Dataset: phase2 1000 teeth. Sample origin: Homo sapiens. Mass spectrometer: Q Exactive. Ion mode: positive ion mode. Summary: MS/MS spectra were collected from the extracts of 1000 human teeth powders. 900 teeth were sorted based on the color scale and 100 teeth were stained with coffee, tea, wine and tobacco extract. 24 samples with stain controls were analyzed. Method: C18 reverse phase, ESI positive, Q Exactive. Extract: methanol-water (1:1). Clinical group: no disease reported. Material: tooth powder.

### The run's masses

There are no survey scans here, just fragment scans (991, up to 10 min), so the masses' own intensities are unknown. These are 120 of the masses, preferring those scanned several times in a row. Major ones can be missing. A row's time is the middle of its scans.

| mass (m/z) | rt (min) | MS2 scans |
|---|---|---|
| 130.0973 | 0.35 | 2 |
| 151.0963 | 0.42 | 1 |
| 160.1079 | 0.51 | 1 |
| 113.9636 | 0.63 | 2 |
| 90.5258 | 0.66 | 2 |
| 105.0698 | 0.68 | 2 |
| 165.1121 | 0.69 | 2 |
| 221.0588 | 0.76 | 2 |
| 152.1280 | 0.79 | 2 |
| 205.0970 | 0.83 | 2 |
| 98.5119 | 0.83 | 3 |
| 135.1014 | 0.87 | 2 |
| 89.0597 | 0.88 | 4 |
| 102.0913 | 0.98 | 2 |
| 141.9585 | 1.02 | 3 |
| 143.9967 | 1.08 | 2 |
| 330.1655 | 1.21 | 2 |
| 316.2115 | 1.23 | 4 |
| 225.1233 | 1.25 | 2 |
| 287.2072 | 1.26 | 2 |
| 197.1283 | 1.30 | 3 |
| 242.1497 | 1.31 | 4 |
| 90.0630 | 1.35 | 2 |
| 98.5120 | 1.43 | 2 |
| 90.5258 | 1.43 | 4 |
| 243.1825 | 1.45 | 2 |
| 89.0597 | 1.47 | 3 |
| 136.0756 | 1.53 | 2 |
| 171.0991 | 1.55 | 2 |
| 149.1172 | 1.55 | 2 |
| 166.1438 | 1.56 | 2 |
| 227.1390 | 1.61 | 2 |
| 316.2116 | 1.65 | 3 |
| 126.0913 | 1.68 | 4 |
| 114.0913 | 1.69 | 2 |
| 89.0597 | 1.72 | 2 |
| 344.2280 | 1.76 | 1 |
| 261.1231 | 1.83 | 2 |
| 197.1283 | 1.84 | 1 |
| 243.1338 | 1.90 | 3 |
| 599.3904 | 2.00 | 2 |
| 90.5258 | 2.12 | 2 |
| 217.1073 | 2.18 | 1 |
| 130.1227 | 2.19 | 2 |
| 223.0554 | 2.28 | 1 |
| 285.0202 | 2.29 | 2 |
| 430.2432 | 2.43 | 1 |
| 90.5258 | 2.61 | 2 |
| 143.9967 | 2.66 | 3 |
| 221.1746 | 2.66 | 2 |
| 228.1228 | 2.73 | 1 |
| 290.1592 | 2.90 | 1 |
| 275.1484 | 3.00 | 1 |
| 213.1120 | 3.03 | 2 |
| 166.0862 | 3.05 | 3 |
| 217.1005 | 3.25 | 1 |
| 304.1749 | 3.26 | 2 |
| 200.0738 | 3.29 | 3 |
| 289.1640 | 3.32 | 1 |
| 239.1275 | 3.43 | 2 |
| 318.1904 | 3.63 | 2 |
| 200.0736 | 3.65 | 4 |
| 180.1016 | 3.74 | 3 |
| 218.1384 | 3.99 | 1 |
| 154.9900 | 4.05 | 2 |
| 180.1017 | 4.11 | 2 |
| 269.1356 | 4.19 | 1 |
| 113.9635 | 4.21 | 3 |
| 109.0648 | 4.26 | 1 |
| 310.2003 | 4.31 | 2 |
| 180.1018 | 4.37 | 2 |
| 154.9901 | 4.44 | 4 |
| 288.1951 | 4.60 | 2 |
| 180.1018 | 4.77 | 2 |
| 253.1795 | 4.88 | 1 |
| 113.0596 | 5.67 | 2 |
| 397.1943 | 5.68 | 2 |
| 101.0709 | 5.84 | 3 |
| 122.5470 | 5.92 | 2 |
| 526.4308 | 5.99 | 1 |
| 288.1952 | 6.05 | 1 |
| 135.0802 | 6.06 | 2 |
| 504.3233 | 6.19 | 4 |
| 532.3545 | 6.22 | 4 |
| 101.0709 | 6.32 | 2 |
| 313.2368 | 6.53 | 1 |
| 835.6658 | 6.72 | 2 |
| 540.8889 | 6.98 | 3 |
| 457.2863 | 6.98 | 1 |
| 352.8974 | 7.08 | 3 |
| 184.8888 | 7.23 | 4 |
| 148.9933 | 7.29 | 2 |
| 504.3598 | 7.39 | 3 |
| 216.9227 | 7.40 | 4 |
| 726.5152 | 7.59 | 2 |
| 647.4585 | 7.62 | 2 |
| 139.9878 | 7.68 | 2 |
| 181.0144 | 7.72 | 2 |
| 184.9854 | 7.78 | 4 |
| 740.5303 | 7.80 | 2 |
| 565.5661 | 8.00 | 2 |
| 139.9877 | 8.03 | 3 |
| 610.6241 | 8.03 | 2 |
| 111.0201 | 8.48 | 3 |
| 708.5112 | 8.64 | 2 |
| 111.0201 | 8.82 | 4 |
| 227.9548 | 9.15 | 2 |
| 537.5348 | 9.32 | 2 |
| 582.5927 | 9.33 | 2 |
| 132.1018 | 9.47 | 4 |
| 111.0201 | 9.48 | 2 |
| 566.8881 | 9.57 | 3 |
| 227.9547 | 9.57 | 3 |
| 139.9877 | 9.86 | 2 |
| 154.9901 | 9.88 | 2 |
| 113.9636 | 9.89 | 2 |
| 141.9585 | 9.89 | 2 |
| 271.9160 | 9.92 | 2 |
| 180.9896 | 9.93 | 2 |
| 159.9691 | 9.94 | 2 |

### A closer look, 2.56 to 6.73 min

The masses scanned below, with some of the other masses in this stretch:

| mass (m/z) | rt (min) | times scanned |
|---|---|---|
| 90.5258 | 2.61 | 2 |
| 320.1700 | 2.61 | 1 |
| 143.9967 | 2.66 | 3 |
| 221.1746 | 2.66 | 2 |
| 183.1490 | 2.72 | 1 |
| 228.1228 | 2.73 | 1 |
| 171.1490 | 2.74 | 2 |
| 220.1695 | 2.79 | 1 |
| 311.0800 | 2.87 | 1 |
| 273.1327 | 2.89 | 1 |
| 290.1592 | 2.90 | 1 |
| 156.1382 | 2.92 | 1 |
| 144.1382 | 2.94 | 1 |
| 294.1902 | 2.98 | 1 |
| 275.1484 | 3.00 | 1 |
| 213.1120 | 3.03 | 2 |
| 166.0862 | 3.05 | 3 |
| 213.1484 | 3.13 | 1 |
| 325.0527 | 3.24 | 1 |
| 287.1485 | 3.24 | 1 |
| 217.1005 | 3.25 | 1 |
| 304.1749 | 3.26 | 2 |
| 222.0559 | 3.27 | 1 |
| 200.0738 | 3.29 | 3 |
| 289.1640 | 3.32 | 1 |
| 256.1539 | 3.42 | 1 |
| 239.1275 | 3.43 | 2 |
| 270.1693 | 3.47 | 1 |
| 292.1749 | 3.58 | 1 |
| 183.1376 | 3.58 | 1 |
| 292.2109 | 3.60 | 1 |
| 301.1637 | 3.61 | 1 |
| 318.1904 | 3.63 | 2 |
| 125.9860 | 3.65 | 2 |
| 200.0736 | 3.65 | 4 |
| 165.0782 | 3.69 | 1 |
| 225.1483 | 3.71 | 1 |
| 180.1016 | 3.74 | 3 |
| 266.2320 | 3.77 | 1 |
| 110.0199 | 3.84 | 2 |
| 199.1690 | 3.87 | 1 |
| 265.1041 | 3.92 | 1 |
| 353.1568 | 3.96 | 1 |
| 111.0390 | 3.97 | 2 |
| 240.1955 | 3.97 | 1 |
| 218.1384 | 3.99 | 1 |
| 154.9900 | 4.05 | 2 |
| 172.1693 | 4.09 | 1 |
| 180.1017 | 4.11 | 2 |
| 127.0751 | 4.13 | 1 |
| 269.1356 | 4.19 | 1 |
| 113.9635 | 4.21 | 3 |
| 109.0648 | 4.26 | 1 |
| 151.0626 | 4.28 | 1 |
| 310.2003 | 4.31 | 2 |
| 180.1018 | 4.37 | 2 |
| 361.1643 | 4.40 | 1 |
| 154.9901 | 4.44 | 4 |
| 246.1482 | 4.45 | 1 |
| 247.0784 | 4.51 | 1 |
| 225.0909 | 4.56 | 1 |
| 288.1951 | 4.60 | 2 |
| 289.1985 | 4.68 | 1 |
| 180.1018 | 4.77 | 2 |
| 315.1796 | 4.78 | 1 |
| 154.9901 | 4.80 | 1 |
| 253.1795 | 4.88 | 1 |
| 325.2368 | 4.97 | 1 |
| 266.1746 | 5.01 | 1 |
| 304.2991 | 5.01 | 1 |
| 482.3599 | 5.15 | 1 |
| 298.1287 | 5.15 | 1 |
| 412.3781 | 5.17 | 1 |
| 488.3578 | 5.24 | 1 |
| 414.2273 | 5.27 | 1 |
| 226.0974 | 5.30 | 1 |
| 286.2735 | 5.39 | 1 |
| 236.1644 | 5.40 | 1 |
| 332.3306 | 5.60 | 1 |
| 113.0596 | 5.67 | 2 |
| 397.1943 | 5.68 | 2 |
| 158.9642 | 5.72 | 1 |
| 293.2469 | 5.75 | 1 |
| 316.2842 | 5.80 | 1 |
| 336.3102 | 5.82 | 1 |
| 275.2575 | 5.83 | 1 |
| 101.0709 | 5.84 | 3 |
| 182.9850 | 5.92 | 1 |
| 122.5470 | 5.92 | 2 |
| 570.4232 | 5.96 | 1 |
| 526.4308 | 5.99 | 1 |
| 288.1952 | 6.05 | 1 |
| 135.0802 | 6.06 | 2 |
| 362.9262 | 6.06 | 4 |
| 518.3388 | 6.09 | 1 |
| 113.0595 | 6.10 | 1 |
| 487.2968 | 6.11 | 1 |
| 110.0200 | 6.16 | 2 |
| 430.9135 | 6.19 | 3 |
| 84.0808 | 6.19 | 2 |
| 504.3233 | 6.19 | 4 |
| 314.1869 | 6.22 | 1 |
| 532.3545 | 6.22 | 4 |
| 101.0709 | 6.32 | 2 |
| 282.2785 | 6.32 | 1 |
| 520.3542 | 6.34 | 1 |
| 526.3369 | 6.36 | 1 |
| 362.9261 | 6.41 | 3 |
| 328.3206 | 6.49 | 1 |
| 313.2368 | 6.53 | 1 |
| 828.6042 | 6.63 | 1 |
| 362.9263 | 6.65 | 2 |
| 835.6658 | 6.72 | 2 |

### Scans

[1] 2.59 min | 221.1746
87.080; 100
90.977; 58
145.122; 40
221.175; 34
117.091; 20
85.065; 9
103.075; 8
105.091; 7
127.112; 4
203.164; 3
Ion C11H25O4+, likely [M+H]+ of C11H24O4; structure open. Class: Organooxygen compounds.
Assigned peaks: m/z 85.065 C5H9O+; m/z 87.080 C5H11O+; m/z 103.075 C5H11O2+; m/z 105.091 C5H13O2+; m/z 117.091 C6H13O2+; m/z 127.112 C8H15O+; m/z 145.122 C8H17O2+; m/z 221.175 C11H25O4+ precursor

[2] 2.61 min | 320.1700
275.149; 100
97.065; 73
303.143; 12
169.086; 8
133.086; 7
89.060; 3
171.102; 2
Ion formula probably C14H26NO7+.
Assigned peaks: m/z 97.065 C6H9O+; m/z 133.086 C6H13O3+; m/z 169.086 C9H13O3+; m/z 275.149 C13H23O6+; m/z 303.143 C14H23O7+

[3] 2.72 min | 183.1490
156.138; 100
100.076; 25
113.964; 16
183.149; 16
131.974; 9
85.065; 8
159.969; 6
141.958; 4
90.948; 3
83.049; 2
Ion C10H19N2O+, likely [M+H]+ of C10H18N2O; structure open.
Assigned peaks: m/z 85.065 C5H9O+; m/z 100.076 C5H10NO+; m/z 156.138 C9H18NO+; m/z 183.149 C10H19N2O+ precursor

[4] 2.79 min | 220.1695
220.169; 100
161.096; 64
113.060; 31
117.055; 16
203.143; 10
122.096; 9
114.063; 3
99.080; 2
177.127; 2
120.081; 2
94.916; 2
Ion C14H22NO+, likely [M+H]+ of C14H21NO; structure open.
Assigned peaks: m/z 122.096 C8H12N+; m/z 161.096 C11H13O+; m/z 203.143 C14H19O+; m/z 220.169 C14H22NO+ precursor
Structure candidates for C14H21NO [M+H]+, most likely first: 5-methoxy-N-propyl-1,2,3,4-tetrahydronaphthalen-2-amine, CCCNC1CCc2c(cccc2OC)C1, p=0.07; 1,3-dimethyl-6-propoxy-1,2,3,4-tetrahydroisoquinoline, CCCOc1ccc2c(c1)CC(C)NC2C, p=0.03; none of these, p=0.90

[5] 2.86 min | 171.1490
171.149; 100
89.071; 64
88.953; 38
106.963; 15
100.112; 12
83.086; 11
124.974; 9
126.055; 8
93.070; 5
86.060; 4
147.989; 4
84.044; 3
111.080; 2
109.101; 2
Ion C9H19N2O+, likely [M+H]+ of C9H18N2O; structure open.
Assigned peaks: m/z 83.086 C6H11+; m/z 86.060 C4H8NO+; m/z 89.071 C3H9N2O+; m/z 93.070 C7H9+; m/z 100.112 C6H14N+; m/z 171.149 C9H19N2O+ precursor
Structure candidates for C9H18N2O [M+H]+, most likely first: 2-amino-N-cyclohexylpropanamide, CC(N)C(=O)NC1CCCCC1, p=0.14; 1-Cyclohexyl-3-ethylurea, CCNC(=O)NC1CCCCC1, p=0.06; none of these, p=0.80

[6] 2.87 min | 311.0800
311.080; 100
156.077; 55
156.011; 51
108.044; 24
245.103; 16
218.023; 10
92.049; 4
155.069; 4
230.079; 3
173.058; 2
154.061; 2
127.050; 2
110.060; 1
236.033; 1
Level 2: Sulfadimethoxine | C12H14N4O4S | [M+H]+ | COc1cc(NS(=O)(=O)c2ccc(N)cc2)nc(OC)n1. Compound class: Benzenoids / Benzene and substituted derivatives.
Assigned peaks: m/z 92.049 C6H6N+; m/z 108.044 C6H6NO+; m/z 110.060 C6H8NO+; m/z 127.050 C5H7N2O2+; m/z 154.061 C6H8N3O2+; m/z 156.011 C6H6NO2S+; m/z 156.077 C6H10N3O2+; m/z 218.023 C6H8N3O4S+; m/z 245.103 C12H13N4O2+; m/z 311.080 C12H15N4O4S+ precursor

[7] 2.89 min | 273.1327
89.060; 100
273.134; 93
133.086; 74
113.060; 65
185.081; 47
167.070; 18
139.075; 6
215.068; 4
Ion formula probably C13H21O6+. Another ion of the same compound would help confirm this.
Assigned peaks: m/z 89.060 C4H9O2+; m/z 113.060 C6H9O2+; m/z 133.086 C6H13O3+; m/z 139.075 C8H11O2+; m/z 167.070 C9H11O3+; m/z 185.081 C9H13O4+; m/z 273.134 C13H21O6+ precursor

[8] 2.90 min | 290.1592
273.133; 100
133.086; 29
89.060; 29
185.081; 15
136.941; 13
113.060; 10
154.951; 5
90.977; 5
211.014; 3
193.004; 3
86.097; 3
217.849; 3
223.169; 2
The ion is C13H24NO6+.
Assigned peaks: m/z 89.060 C4H9O2+; m/z 113.060 C6H9O2+; m/z 133.086 C6H13O3+; m/z 185.081 C9H13O4+; m/z 273.133 C13H21O6+

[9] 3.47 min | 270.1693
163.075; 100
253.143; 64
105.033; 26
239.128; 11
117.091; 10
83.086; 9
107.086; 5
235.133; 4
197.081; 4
Ion C14H24NO4+, likely [M+NH4]+ of C14H20O4; structure open.
Assigned peaks: m/z 83.086 C6H11+; m/z 105.033 C7H5O+; m/z 107.086 C8H11+; m/z 117.091 C6H13O2+; m/z 239.128 C13H19O4+; m/z 253.143 C14H21O4+

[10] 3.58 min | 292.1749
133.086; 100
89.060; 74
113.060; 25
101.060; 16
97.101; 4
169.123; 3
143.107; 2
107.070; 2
Ion formula probably C13H26NO6+.
Assigned peaks: m/z 89.060 C4H9O2+; m/z 97.101 C7H13+; m/z 101.060 C5H9O2+; m/z 113.060 C6H9O2+; m/z 133.086 C6H13O3+

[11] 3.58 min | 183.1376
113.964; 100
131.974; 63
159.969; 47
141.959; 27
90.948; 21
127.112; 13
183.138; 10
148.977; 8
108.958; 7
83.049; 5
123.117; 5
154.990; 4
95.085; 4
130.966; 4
Ion C11H19O2+, likely [M+H]+ of C11H18O2; structure open. Some main peaks are unassigned, so the spectrum may be mixed.

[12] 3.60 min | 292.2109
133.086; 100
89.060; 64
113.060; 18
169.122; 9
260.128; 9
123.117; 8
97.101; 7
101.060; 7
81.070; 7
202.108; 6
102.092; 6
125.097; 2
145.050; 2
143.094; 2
Ion formula probably C14H30NO5+.
Assigned peaks: m/z 81.070 C6H9+; m/z 89.060 C4H9O2+; m/z 97.101 C7H13+; m/z 101.060 C5H9O2+; m/z 113.060 C6H9O2+; m/z 123.117 C9H15+; m/z 133.086 C6H13O3+

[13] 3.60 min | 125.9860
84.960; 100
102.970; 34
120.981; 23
Probably not a sample metabolite as such: calcium adduct ion, CaC3H4NO2+.

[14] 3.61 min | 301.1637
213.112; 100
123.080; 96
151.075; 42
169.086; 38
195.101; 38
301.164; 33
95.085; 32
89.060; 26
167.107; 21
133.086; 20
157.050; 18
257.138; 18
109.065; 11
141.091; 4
Ion formula probably C15H25O6+. Another ion of the same compound would help confirm this.
Assigned peaks: m/z 89.060 C4H9O2+; m/z 95.085 C7H11+; m/z 109.065 C7H9O+; m/z 123.080 C8H11O+; m/z 133.086 C6H13O3+; m/z 151.075 C9H11O2+; m/z 157.050 C7H9O4+; m/z 167.107 C10H15O2+; m/z 169.086 C9H13O3+; m/z 195.101 C11H15O3+; m/z 213.112 C11H17O4+; m/z 257.138 C13H21O5+; m/z 301.164 C15H25O6+ precursor

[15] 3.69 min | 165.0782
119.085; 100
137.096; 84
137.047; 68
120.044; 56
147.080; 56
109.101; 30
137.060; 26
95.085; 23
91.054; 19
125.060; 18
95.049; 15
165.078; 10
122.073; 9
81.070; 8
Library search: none. Formula: undetermined. Precursor loses C2H4 to 137.047. Fragments with one fitting formula: 119.085 C9H11+, 95.085 C7H11+, 91.054 C7H7+.

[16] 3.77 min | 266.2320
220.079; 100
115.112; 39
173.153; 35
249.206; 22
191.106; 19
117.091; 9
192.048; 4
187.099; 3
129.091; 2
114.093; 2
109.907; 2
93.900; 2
Ion C13H32NO4+, likely [M+NH4]+ of C13H28O4; structure open.

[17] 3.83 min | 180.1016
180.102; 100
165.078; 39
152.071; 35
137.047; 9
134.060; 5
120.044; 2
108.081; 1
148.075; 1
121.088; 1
Tentatively ethyl 4-(methylamino)benzoate, CCOC(=O)c1ccc(NC)cc1 (C10H13NO2, [M+H]+). Class: Benzene and substituted derivatives.
Assigned peaks: m/z 120.044 C7H6NO+; m/z 134.060 C8H8NO+; m/z 137.047 C7H7NO2+•; m/z 152.071 C8H10NO2+; m/z 165.078 C9H11NO2+•; m/z 180.102 C10H14NO2+ precursor
Structure candidates for C10H13NO2 [M+H]+, most likely first: ethyl 4-(methylamino)benzoate, CCOC(=O)c1ccc(NC)cc1, p=0.62; methyl 4-(dimethylamino)benzoate, COC(=O)c1ccc(N(C)C)cc1, p=0.04; none of these, p=0.34

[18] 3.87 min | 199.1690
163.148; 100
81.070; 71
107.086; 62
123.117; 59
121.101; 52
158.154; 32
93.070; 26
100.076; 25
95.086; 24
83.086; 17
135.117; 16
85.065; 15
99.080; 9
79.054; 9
Ion C12H23O2+, likely [M+H]+ of C12H22O2; structure open.
Assigned peaks: m/z 79.054 C6H7+; m/z 81.070 C6H9+; m/z 83.086 C6H11+; m/z 85.065 C5H9O+; m/z 93.070 C7H9+; m/z 95.086 C7H11+; m/z 99.080 C6H11O+; m/z 107.086 C8H11+; m/z 121.101 C9H13+; m/z 123.117 C9H15+; m/z 135.117 C10H15+; m/z 163.148 C12H19+

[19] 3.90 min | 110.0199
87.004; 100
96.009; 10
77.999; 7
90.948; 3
Likely inorganic or metal-containing ion.

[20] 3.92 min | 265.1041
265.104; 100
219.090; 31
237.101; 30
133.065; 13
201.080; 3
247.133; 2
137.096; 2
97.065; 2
The ion is C12H18NaO5+. Another ion of the same compound would help confirm this.

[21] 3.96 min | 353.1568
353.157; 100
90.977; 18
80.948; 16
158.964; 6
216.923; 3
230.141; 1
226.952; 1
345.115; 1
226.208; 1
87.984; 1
Ion formula probably C16H26NaO7+. Another ion of the same compound would help confirm this.

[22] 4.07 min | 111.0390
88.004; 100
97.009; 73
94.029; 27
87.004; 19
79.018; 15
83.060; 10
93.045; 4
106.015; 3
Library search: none. Formula: undetermined.

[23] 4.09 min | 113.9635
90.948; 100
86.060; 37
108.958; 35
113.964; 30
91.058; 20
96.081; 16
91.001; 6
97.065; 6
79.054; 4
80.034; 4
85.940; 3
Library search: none. Formula: undetermined.

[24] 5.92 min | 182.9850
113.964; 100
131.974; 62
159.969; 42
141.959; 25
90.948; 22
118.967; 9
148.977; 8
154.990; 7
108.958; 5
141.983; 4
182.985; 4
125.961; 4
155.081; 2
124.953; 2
Likely inorganic or metal-containing ion.

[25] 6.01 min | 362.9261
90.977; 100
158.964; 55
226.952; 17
Likely salt cluster ion.

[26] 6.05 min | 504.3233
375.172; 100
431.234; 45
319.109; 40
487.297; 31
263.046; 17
Tentatively CC(C)(C)c1cc2c(c(C(C)(C)C)c1)OP(=O)(O)Oc1c(cc(C(C)(C)C)cc1C(C)(C)C)C2 (C29H43O4P, [M+NH4]+).
Assigned peaks: m/z 263.046 C13H12O4P+; m/z 319.109 C17H20O4P+; m/z 375.172 C21H28O4P+; m/z 431.234 C25H36O4P+; m/z 487.297 C29H44O4P+
Structure candidates for C29H43O4P [M+NH4]+, most likely first: CC(C)(C)c1cc2c(c(C(C)(C)C)c1)OP(=O)(O)Oc1c(cc(C(C)(C)C)cc1C(C)(C)C)C2, p=0.63; none of these, p=0.37

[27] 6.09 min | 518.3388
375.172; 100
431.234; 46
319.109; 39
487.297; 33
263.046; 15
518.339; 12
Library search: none. Formula candidates: C30H49NO4P+, score 0.31. Precursor loses CH5N to 487.297.

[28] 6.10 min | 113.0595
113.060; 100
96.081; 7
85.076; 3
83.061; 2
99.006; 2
Ion C6H9O2+, likely [M+H]+ of C6H8O2; structure open.

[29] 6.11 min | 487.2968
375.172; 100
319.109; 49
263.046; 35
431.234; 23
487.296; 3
Elutes with scan 26, and together they fit one molecule, C29H43O4P, as [M+NH4]+ there and [M+H]+ here. Tentatively CC(C)(C)c1cc2c(c(C(C)(C)C)c1)OP(=O)(O)Oc1c(cc(C(C)(C)C)cc1C(C)(C)C)C2 (C29H43O4P, [M+H]+). Class: Organic phosphoric acids and derivatives.
Assigned peaks: m/z 263.046 C13H12O4P+; m/z 319.109 C17H20O4P+; m/z 375.172 C21H28O4P+; m/z 431.234 C25H36O4P+; m/z 487.296 C29H44O4P+ precursor
Structure candidates for C29H43O4P [M+H]+, most likely first: CC(C)(C)c1cc2c(c(C(C)(C)C)c1)OP(=O)(O)Oc1c(cc(C(C)(C)C)cc1C(C)(C)C)C2, p=0.54; CC(C)(C)c1ccc2c(C(C)(C)C)c1Cc1c(C(C)(C)C)ccc(c1C(C)(C)C)OP(=O)(O)O2, p=0.04; COP1(=O)Oc2c(cc(C(C)(C)C)cc2C(C)(C)C)-c2cc(C(C)(C)C)cc(C(C)(C)C)c2O1, p=0.04; CC(C)(C)c1cc2c(c(C(C)(C)C)c1)Cc1c(cc(C(C)(C)C)cc1C(C)(C)C)OP(=O)(O)O2, p=0.04; none of these, p=0.34

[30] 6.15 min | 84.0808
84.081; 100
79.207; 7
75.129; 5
Ion formula probably C5H10N+. This scan alone may not settle the call.

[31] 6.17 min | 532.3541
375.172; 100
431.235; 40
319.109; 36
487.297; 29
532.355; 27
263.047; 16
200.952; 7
Ion formula probably C24H54NO9S+. This scan alone may not settle the call.

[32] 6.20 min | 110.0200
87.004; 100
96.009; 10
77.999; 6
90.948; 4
Likely inorganic or metal-containing ion.

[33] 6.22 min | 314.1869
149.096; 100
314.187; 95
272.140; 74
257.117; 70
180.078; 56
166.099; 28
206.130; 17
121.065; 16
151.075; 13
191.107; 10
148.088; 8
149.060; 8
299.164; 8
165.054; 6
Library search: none. Formula candidates: C18H24N3O2+, score 0.11. Precursor loses C3H6 to 272.140.

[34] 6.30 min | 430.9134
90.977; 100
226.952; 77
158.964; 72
Likely salt cluster ion.

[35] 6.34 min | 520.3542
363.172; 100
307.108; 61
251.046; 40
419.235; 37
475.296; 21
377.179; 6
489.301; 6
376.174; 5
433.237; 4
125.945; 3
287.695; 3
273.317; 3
Likely bis(2,4-ditert-butylphenyl) ethyl phosphate, CCOP(=O)(Oc1ccc(C(C)(C)C)cc1C(C)(C)C)Oc1ccc(C(C)(C)C)cc1C(C)(C)C (C30H47O4P, [M+NH4]+).
Assigned peaks: m/z 251.046 C12H12O4P+; m/z 307.108 C16H20O4P+; m/z 363.172 C20H28O4P+; m/z 419.235 C24H36O4P+; m/z 475.296 C28H44O4P+
Structure candidates for C30H47O4P [M+NH4]+, most likely first: bis(2,4-ditert-butylphenyl) ethyl phosphate, CCOP(=O)(Oc1ccc(C(C)(C)C)cc1C(C)(C)C)Oc1ccc(C(C)(C)C)cc1C(C)(C)C, p=0.75; none of these, p=0.25

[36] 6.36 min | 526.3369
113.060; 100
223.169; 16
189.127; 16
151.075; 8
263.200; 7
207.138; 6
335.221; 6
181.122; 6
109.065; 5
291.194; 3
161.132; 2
Ion C28H48NO8+, likely [M+NH4]+ of C28H44O8; structure open.
Assigned peaks: m/z 109.065 C7H9O+; m/z 113.060 C6H9O2+; m/z 151.075 C9H11O2+; m/z 181.122 C11H17O2+; m/z 189.127 C13H17O+; m/z 207.138 C13H19O2+; m/z 223.169 C14H23O2+; m/z 263.200 C17H27O2+; m/z 335.221 C20H31O4+

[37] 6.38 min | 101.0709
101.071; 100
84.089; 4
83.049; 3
Ion formula probably C4H9N2O+.

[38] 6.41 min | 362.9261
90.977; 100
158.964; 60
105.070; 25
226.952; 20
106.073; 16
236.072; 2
Likely salt cluster ion.

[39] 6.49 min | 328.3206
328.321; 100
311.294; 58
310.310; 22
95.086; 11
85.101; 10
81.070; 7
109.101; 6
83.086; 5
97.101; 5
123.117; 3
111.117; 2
[M+H]+ of C20H41NO2; probably NAE 18:0, CCCCCCCCCCCCCCCCCC(=O)NCCO or a near isomer. Class: Organonitrogen compounds.
Assigned peaks: m/z 81.070 C6H9+; m/z 83.086 C6H11+; m/z 85.101 C6H13+; m/z 95.086 C7H11+; m/z 97.101 C7H13+; m/z 109.101 C8H13+; m/z 123.117 C9H15+; m/z 310.310 C20H40NO+; m/z 311.294 C20H39O2+; m/z 328.321 C20H42NO2+ precursor

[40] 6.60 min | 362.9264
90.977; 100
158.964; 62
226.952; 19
Likely salt cluster ion.

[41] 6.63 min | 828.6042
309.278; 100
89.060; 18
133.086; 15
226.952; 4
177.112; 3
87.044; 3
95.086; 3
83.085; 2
[M+NH4]+ of C42H82O14; a weak lead is CCCCCCCCC=CCCCCCCCC(=O)OCCOCCOCCOCCOCCOCCOCCOCCOCCOCCOCCOCCO or something close to it.
Assigned peaks: m/z 89.060 C4H9O2+; m/z 133.086 C6H13O3+; m/z 309.278 C20H37O2+

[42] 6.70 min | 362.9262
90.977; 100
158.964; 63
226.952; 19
Likely salt cluster ion.

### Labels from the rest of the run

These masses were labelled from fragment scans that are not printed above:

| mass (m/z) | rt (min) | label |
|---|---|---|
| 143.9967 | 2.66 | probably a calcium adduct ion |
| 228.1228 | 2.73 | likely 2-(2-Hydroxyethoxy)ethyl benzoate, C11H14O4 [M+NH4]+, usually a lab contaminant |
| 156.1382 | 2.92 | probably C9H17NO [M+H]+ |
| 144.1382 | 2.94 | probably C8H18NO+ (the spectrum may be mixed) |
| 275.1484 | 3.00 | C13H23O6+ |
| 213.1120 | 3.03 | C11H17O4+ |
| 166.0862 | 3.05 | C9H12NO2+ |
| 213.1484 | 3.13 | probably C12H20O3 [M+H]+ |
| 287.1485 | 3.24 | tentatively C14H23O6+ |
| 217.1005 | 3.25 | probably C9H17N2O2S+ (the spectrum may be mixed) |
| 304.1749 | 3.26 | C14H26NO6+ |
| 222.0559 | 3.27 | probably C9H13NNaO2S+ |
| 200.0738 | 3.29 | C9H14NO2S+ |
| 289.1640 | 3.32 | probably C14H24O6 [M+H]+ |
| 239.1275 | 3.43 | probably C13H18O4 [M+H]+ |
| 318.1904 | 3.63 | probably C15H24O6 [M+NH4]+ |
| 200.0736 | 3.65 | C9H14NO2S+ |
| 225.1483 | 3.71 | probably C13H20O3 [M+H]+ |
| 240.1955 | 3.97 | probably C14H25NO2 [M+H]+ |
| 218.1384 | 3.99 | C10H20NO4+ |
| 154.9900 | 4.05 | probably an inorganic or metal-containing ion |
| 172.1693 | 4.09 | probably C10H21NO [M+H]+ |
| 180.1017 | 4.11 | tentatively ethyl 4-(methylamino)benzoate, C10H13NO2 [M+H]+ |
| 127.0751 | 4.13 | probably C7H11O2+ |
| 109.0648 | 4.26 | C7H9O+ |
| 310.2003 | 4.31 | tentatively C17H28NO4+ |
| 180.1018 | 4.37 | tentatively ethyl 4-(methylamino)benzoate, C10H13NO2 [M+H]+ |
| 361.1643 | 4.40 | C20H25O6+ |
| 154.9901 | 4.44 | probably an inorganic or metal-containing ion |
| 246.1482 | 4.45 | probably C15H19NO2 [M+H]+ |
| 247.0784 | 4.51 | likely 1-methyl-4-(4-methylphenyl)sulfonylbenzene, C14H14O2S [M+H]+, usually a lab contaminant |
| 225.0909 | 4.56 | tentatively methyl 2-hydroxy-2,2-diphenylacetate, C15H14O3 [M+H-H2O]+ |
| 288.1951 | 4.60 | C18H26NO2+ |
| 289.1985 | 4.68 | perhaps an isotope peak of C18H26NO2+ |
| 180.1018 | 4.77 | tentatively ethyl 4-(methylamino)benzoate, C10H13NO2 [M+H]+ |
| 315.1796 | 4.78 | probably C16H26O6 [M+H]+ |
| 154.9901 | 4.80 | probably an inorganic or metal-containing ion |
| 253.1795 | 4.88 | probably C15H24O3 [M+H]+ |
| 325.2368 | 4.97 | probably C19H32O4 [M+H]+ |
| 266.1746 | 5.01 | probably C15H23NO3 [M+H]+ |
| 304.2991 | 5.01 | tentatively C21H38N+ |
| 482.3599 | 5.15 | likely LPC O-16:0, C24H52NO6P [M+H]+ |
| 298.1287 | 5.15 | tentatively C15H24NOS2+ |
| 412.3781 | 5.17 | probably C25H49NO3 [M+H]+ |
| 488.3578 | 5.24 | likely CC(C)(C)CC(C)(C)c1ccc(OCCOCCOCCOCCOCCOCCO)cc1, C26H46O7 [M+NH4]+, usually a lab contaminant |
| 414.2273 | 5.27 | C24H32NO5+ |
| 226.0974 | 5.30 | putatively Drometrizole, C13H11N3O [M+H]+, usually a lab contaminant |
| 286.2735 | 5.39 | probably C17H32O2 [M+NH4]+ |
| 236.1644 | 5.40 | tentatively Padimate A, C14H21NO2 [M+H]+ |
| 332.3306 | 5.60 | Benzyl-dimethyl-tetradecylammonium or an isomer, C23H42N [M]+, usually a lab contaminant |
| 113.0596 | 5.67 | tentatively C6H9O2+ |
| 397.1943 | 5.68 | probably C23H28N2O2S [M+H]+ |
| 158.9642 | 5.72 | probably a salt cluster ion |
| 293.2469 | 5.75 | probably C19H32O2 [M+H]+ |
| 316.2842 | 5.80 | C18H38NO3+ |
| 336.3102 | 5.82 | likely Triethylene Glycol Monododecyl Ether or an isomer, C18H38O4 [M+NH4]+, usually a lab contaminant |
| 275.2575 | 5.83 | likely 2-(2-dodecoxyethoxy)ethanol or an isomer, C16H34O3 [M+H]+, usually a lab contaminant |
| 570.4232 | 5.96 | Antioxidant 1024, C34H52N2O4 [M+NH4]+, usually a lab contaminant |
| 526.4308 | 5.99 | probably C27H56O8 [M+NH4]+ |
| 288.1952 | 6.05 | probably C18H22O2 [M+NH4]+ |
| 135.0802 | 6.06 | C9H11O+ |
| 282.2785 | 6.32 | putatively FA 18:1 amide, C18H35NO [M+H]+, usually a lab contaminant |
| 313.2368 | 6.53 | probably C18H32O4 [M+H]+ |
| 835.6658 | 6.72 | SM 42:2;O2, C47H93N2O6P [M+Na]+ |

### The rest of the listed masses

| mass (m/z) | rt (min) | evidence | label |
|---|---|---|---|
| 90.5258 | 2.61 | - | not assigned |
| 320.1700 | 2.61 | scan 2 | tentatively C14H26NO7+ |
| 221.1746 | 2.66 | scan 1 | probably C11H24O4 [M+H]+ |
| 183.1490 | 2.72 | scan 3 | probably C10H18N2O [M+H]+ |
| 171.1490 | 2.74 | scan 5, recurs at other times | probably C9H18N2O [M+H]+ (perhaps background, or a peak's tail) |
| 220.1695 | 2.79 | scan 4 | probably C14H21NO [M+H]+ |
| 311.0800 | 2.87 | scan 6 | putatively Sulfadimethoxine, C12H14N4O4S [M+H]+, often an added standard |
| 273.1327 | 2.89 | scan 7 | tentatively C13H21O6+ |
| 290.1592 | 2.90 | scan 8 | C13H24NO6+ |
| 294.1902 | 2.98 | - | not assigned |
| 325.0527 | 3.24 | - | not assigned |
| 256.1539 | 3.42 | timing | probably [M+NH4]+ of the molecule that gives 239.1275 (C13H18O4) |
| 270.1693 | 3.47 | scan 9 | probably C14H20O4 [M+NH4]+ |
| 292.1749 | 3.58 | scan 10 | tentatively C13H26NO6+ |
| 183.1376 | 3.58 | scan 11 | probably C11H18O2 [M+H]+ (the spectrum may be mixed) |
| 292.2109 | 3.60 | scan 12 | tentatively C14H30NO5+ |
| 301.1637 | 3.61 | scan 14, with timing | probably [M+H]+ of the molecule that gives 318.1904 (C15H24O6) |
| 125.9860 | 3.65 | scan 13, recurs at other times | probably a calcium adduct ion (perhaps background, or a peak's tail) |
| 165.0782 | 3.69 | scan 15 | not assigned |
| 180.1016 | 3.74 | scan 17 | tentatively ethyl 4-(methylamino)benzoate, C10H13NO2 [M+H]+ |
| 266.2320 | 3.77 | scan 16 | probably C13H28O4 [M+NH4]+ |
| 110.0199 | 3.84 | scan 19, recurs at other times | probably an inorganic or metal-containing ion (perhaps background, or a peak's tail) |
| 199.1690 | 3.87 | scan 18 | probably C12H22O2 [M+H]+ |
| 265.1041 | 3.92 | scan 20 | probably C12H18NaO5+ |
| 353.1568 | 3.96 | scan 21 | tentatively C16H26NaO7+ |
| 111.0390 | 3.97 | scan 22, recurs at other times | not assigned (perhaps background, or a peak's tail) |
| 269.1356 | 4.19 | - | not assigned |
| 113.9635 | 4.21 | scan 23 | not assigned |
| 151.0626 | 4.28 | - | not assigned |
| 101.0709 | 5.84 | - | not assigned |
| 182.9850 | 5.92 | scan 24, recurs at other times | probably an inorganic or metal-containing ion (perhaps background, or a peak's tail) |
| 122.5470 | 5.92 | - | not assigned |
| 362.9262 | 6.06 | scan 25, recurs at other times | probably a salt cluster ion (perhaps background, or a peak's tail) |
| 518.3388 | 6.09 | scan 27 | not assigned |
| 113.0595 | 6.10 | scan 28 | probably C6H8O2 [M+H]+ |
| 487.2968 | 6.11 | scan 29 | tentatively CC(C)(C)c1cc2c(c(C(C)(C)C)c1)OP(=O)(O)Oc1c(cc(C(C)(C)C)cc1C(C)(C)C)C2, C29H43O4P [M+H]+, usually a lab contaminant |
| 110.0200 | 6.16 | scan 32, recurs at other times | probably an inorganic or metal-containing ion (perhaps background, or a peak's tail) |
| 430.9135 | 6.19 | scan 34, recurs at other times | probably a salt cluster ion (perhaps background, or a peak's tail) |
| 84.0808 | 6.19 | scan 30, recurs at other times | tentatively C5H10N+ (perhaps background, or a peak's tail) |
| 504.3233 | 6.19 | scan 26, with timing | probably [M+NH4]+ of the molecule that gives 487.2968 (C29H43O4P), usually a lab contaminant |
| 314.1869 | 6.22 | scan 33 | not assigned |
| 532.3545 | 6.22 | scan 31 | tentatively C24H54NO9S+ |
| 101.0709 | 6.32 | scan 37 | tentatively C4H9N2O+ |
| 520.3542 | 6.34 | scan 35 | likely bis(2,4-ditert-butylphenyl) ethyl phosphate, C30H47O4P [M+NH4]+, usually a lab contaminant |
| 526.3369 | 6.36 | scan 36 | probably C28H44O8 [M+NH4]+ |
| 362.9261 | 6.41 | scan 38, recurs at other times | probably a salt cluster ion (perhaps background, or a peak's tail) |
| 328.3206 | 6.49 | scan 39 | likely NAE 18:0 or an isomer, C20H41NO2 [M+H]+ |
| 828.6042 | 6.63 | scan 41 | tentatively CCCCCCCCC=CCCCCCCCC(=O)OCCOCCOCCOCCOCCOCCOCCOCCOCCOCCOCCOCCO or an isomer, C42H82O14 [M+NH4]+, usually a lab contaminant |
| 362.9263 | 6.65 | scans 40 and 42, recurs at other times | probably a salt cluster ion (perhaps background, or a peak's tail) |

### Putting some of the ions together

- At 3.43 min, 2 masses probably come from one molecule, C13H18O4: 239.1275 [M+H]+ and 256.1539 [M+NH4]+.
- At 3.63 min, 2 masses probably come from one molecule, C15H24O6: 318.1904 [M+NH4]+ and 301.1637 [M+H]+.
- At 6.11 min, 2 masses probably come from one molecule, tentatively CC(C)(C)c1cc2c(c(C(C)(C)C)c1)OP(=O)(O)Oc1c(cc(C(C)(C)C)cc1C(C)(C)C)C2 (C29H43O4P), usually a lab contaminant: 487.2968 [M+H]+ and 504.3233 [M+NH4]+.